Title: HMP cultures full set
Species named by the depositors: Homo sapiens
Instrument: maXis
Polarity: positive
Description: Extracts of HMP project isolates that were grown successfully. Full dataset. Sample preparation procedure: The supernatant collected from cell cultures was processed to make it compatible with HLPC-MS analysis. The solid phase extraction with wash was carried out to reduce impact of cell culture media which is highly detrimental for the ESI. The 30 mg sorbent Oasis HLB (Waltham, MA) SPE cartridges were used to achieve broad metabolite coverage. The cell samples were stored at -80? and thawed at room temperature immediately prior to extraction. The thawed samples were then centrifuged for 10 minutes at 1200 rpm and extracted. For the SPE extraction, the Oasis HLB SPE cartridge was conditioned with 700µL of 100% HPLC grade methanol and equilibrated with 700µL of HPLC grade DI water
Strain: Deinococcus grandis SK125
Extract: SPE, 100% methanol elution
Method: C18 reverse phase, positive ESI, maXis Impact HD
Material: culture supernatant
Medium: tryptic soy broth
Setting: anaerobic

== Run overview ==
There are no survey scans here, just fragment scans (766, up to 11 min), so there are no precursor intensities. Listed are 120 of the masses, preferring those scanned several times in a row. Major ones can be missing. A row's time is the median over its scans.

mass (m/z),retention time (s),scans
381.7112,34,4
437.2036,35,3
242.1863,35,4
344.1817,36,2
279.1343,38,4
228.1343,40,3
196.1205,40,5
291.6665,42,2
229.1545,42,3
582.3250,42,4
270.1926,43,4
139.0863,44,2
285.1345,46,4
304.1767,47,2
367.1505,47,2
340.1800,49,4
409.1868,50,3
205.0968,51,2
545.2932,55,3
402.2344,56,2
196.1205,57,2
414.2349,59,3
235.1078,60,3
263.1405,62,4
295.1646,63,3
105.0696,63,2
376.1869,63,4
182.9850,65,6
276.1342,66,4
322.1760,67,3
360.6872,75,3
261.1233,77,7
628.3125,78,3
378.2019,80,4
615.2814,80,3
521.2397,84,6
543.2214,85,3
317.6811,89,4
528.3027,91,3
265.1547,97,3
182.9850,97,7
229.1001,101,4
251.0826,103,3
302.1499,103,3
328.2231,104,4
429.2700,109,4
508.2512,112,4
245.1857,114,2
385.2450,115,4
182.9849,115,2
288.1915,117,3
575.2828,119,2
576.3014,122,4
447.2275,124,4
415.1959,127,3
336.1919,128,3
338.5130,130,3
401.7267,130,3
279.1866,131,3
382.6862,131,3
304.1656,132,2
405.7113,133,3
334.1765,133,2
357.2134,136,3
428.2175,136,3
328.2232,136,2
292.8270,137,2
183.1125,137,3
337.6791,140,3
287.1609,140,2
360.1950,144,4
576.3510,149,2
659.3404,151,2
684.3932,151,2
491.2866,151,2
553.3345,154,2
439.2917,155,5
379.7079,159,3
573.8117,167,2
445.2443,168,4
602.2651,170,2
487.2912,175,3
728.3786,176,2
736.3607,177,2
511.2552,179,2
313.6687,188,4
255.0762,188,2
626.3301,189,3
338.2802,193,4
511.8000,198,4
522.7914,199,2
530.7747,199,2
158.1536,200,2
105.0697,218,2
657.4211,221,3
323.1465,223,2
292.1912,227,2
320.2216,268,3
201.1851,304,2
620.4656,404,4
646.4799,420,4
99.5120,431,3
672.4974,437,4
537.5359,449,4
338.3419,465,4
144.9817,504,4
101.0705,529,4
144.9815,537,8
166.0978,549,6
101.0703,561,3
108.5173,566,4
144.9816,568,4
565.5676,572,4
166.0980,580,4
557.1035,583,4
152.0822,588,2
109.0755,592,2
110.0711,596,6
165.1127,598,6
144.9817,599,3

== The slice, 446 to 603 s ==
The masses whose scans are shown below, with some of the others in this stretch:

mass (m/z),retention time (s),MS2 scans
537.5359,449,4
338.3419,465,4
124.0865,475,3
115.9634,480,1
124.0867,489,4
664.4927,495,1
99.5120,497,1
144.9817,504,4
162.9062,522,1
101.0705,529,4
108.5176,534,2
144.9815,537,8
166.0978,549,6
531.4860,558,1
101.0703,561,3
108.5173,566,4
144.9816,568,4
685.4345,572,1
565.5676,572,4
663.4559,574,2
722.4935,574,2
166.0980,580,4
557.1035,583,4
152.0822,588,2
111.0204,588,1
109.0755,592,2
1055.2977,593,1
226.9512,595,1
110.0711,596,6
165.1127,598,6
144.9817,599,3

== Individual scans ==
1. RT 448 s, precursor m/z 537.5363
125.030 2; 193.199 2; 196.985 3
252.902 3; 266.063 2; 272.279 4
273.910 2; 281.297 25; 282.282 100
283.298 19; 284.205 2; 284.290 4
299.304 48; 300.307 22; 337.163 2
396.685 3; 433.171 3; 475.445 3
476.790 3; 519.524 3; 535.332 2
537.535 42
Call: The ion is C34H69N2O2+. A better scan would help confirm this.

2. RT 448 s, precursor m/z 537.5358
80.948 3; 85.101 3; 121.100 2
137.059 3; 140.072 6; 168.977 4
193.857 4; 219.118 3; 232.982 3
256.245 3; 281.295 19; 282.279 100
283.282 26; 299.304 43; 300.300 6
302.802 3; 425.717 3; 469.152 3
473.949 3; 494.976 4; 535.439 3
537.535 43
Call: Assigned product ions: 299.304 C18H39N2O+, 282.279 C18H36NO+. [M+H]+ of C34H68N2O2; a weak lead is N-[2-(hexadecanoylamino)ethyl]hexadecanamide, CCCCCCCCCCCCCCCC(=O)NCCNC(=O)CCCCCCCCCCCCCCC or something close to it. Confidence 0.65. Class: Fatty Acyls.

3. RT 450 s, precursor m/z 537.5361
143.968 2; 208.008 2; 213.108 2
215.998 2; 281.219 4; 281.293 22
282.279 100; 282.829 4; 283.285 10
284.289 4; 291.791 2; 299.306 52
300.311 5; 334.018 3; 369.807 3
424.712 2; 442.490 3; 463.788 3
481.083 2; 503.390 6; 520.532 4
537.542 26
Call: Peaks explained: 299.306 C18H39N2O+, 282.279 C18H36NO+, 281.293 C18H37N2+. [M+H]+ of C34H68N2O2; a weak lead is N-[2-(hexadecanoylamino)ethyl]hexadecanamide, CCCCCCCCCCCCCCCC(=O)NCCNC(=O)CCCCCCCCCCCCCCC or something close to it. Confidence 0.65. Class: Fatty Acyls.

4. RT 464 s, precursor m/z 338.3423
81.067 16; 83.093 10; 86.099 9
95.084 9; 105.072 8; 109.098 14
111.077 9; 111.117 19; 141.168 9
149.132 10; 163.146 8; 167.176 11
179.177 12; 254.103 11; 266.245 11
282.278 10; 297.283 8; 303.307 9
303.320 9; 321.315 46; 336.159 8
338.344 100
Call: Mass differences fit NH3 to 321.315, C4H8 to 282.278. By mass alone: 111.117 C8H15+. Formula: undetermined. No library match.

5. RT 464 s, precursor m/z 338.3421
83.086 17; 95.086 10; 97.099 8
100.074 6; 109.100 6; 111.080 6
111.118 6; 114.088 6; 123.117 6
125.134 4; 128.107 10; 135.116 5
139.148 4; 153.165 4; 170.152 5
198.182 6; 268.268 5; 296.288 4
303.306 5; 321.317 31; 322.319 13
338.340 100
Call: Mass differences fit H2O + NH3 to 303.306. The ion is C22H44NO+. A better scan would help confirm this.

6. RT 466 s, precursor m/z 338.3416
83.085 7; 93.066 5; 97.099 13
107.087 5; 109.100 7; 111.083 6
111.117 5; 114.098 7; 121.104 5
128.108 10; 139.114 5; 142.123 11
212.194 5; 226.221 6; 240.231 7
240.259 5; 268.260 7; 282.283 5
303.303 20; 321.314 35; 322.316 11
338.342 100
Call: Mass differences fit NH3 to 321.314, H2O + NH3 to 303.303. Assigned product ions: 321.314 C22H41O+, 303.303 C22H39+, 142.123 C8H16NO+, 109.100 C8H13+. Probably FA 22:1 amide, C22H43NO, as [M+H]+.

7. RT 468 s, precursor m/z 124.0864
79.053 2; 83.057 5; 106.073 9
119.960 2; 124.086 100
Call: The ion is C6H10N3+. A better scan would help confirm this.

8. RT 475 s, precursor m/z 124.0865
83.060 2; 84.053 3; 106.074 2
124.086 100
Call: The ion is C6H10N3+.

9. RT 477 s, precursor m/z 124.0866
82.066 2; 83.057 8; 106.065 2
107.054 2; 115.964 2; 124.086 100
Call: Tentative composition C6H10N3+.

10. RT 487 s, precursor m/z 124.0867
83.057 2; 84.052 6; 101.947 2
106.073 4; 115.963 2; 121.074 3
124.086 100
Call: Tentative composition C6H10N3+.

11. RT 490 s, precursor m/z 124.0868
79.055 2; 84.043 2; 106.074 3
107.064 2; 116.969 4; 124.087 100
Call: C6H10N3+; most likely C6H9N3 as [M+H]+. No structure assigned.

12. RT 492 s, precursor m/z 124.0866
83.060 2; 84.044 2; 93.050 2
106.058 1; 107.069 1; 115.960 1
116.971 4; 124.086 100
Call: Tentative composition C6H10N3+.

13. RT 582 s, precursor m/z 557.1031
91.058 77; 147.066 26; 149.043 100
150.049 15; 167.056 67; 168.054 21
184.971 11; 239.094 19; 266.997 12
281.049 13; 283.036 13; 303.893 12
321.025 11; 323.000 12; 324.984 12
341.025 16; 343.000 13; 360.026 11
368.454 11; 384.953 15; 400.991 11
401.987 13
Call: Reads as siloxane background ion. A better scan would help confirm this. Confidence 0.93.

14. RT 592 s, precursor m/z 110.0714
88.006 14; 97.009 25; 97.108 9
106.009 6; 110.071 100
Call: C5H8N3+; most likely C5H7N3 as [M+H]+. No structure assigned.

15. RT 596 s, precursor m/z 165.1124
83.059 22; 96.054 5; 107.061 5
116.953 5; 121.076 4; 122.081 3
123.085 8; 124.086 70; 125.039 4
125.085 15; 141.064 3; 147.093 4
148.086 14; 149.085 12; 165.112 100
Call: Mass differences fit NH3 to 148.086. The ion is C8H13N4+. A better scan would help confirm this. Confidence 0.93.

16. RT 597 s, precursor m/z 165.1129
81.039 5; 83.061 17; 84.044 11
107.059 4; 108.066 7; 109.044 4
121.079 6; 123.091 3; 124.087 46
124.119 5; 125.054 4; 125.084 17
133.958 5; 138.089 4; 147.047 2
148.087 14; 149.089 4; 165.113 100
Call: Fragment formulas: 148.087 C8H10N3+, 124.087 C6H10N3+, 107.059 C6H7N2+, 83.061 C4H7N2+. The ion is C8H13N4+. Confidence 1.00.

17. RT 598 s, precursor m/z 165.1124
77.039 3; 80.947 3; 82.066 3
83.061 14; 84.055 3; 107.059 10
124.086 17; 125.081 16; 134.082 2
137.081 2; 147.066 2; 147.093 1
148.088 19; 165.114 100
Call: Peaks explained: 125.081 C5H9N4+, 124.086 C6H10N3+. The ion is C8H13N4+. Confidence 1.00.

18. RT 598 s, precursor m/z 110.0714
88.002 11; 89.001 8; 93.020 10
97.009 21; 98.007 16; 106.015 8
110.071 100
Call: The ion is C5H8N3+. A better scan would help confirm this.

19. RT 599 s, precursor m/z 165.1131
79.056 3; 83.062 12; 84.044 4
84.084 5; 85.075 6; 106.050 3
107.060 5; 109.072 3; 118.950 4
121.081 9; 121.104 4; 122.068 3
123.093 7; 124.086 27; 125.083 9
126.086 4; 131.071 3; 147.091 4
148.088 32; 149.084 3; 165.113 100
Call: The ion is C8H13N4+. A better scan would help confirm this.

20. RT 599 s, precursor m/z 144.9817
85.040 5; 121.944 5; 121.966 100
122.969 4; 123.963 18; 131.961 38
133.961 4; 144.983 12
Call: Reads as inorganic or metal-containing ion. Confidence 0.80.

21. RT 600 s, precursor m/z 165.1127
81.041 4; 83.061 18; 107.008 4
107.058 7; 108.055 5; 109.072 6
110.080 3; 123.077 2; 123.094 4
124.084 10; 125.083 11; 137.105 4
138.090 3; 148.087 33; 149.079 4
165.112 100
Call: The ion is C8H13N4+. A better scan would help confirm this. Confidence 0.97.

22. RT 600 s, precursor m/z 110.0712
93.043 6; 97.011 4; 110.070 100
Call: Mass differences fit NH3 to 93.043. C5H8N3+; most likely C5H7N3 as [M+H]+. No structure assigned. Confidence 0.82.
Structure candidates for C5H7N3 [M+H]+, most likely first: 3,4-diaminopyridine, N=c1cc[nH]cc1N: 24%; 2,4-diaminopyridine, Nc1ccnc(N)c1: 6%; 2-amino-4-methylpyrimidine, Cc1ccnc(N)n1: 4%; 5-imino-4-methylpyrrol-2-amine, CC1=CC(N)=NC1=N: 4%; Brunfelsamidine (Pyrrole-3-carboxamidine), NC(N)=C1C=CN=C1: 3%; none of these: 59%

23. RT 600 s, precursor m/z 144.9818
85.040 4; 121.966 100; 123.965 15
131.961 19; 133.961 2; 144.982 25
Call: Reads as inorganic or metal-containing ion. Confidence 0.80.

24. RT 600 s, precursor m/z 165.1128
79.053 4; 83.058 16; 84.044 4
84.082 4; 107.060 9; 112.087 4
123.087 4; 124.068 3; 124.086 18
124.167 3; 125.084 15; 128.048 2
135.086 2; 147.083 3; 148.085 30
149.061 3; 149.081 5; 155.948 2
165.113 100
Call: The ion is C8H13N4+. A better scan would help confirm this.

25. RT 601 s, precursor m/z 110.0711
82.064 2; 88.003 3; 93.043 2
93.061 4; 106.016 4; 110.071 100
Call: Mass differences fit NH3 to 93.043. C5H8N3+; most likely C5H7N3 as [M+H]+. No structure assigned.

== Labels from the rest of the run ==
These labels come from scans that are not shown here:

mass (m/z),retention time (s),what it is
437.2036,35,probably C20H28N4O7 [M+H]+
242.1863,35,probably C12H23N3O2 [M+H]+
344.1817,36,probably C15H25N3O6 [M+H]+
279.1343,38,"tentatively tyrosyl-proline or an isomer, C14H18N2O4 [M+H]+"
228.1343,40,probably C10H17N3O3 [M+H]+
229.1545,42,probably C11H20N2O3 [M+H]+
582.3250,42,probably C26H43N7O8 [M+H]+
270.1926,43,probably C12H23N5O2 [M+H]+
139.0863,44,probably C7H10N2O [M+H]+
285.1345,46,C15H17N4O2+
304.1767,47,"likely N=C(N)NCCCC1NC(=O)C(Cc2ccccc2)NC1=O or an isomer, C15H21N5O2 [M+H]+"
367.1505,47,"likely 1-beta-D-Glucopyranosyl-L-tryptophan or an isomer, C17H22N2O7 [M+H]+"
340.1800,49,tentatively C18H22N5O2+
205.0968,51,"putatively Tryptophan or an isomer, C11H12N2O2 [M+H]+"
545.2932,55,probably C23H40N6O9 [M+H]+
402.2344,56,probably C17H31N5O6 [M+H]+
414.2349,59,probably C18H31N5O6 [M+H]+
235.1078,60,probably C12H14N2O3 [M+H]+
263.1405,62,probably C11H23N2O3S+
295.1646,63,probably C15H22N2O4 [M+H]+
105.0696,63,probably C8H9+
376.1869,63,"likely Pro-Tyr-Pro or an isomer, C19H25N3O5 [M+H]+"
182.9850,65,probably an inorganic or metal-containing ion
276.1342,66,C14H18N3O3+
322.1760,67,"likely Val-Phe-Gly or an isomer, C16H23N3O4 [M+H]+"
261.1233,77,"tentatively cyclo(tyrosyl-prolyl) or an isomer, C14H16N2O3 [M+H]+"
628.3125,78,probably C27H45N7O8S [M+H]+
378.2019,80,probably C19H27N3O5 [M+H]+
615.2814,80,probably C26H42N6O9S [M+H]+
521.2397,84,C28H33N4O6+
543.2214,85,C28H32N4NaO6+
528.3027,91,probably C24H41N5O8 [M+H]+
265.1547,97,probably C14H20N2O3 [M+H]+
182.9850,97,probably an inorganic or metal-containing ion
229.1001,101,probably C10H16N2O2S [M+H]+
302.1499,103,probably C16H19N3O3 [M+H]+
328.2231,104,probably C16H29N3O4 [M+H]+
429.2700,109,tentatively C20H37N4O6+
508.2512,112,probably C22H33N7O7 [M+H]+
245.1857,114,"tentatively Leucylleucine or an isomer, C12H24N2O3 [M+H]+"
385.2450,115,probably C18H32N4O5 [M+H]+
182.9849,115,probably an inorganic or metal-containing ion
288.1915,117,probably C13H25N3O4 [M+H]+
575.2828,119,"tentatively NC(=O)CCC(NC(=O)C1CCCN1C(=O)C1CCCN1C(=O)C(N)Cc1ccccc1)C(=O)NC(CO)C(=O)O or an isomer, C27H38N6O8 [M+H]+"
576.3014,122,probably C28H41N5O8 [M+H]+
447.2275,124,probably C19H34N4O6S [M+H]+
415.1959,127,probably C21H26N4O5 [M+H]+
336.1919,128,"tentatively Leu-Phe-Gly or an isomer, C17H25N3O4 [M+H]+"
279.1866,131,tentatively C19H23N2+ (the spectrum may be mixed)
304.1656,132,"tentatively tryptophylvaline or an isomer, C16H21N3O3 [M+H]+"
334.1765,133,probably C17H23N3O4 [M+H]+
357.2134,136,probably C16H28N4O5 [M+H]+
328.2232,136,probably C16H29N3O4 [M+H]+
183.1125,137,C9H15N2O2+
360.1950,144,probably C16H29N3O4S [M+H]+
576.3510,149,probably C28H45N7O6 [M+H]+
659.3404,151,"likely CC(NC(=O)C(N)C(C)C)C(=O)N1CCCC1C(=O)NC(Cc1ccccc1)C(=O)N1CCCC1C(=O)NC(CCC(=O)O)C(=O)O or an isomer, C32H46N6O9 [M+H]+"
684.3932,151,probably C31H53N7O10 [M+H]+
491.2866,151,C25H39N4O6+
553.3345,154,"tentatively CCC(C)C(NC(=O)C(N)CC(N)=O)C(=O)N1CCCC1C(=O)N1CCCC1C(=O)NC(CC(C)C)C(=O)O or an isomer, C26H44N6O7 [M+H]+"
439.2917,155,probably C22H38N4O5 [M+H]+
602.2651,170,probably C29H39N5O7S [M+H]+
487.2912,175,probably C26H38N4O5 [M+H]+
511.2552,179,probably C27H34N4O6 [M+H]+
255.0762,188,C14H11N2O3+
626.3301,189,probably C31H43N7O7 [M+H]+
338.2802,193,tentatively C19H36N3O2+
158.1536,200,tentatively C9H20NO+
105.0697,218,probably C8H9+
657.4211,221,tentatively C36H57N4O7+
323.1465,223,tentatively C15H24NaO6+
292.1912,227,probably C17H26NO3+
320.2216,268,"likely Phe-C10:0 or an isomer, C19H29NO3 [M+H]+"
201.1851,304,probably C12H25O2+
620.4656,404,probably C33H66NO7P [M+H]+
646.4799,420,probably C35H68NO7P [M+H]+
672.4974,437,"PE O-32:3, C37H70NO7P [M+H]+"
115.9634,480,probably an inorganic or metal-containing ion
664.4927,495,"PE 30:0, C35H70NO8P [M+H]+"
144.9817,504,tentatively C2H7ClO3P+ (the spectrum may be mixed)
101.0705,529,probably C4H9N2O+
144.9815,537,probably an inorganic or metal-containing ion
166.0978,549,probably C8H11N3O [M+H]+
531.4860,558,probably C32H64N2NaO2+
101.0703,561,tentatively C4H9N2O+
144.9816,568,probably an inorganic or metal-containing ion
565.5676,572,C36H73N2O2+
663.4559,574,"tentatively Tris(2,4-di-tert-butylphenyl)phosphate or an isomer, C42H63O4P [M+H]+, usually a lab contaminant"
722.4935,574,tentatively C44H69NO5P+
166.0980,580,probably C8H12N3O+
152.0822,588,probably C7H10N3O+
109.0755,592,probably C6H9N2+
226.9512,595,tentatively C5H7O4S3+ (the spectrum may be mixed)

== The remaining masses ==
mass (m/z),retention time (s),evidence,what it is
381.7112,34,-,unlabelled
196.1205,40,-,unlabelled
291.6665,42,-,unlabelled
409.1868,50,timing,probably [2M+H]+ of the molecule that gives 205.0968 (putatively Tryptophan or an isomer)
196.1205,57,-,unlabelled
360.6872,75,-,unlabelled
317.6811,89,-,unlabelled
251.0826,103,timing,probably [M+Na]+ of the molecule that gives 229.1001 (C10H16N2O2S)
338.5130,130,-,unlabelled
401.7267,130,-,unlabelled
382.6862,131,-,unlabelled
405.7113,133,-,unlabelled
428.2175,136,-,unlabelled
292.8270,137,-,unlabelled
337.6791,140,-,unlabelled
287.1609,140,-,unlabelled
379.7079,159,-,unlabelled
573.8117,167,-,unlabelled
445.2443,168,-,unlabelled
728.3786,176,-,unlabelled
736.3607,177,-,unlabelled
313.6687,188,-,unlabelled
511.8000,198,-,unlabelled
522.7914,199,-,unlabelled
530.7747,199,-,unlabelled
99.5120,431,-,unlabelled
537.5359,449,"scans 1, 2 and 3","tentatively N-[2-(hexadecanoylamino)ethyl]hexadecanamide or an isomer, C34H68N2O2 [M+H]+, usually a lab contaminant"
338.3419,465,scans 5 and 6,"likely FA 22:1 amide, C22H43NO [M+H]+, usually a lab contaminant"
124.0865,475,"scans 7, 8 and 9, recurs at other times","probably C6H10N3+ (perhaps background, or a peak's tail)"
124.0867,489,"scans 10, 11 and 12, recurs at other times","probably C6H9N3 [M+H]+ (perhaps background, or a peak's tail)"
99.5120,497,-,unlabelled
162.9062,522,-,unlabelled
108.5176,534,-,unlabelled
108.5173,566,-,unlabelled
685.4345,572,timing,"probably [M+Na]+ of the molecule that gives 663.4559 (tentatively Tris(2,4-di-tert-butylphenyl)phosphate or an isomer), usually a lab contaminant"
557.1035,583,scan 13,probably a siloxane background ion
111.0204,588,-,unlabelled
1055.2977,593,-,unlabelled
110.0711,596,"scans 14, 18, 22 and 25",probably C5H7N3 [M+H]+
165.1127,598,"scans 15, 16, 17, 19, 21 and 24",probably C8H13N4+
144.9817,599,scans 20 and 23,probably an inorganic or metal-containing ion

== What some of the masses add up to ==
- At 51 s, 2 masses probably come from one molecule, putatively Tryptophan or an isomer (C11H12N2O2): 205.0968 [M+H]+ and 409.1868 [2M+H]+.
- At 101 s, 2 masses probably come from one molecule, C10H16N2O2S: 229.1001 [M+H]+ and 251.0826 [M+Na]+.
- At 574 s, 2 masses probably come from one molecule, tentatively Tris(2,4-di-tert-butylphenyl)phosphate or an isomer (C42H63O4P), usually a lab contaminant: 663.4559 [M+H]+ and 685.4345 [M+Na]+.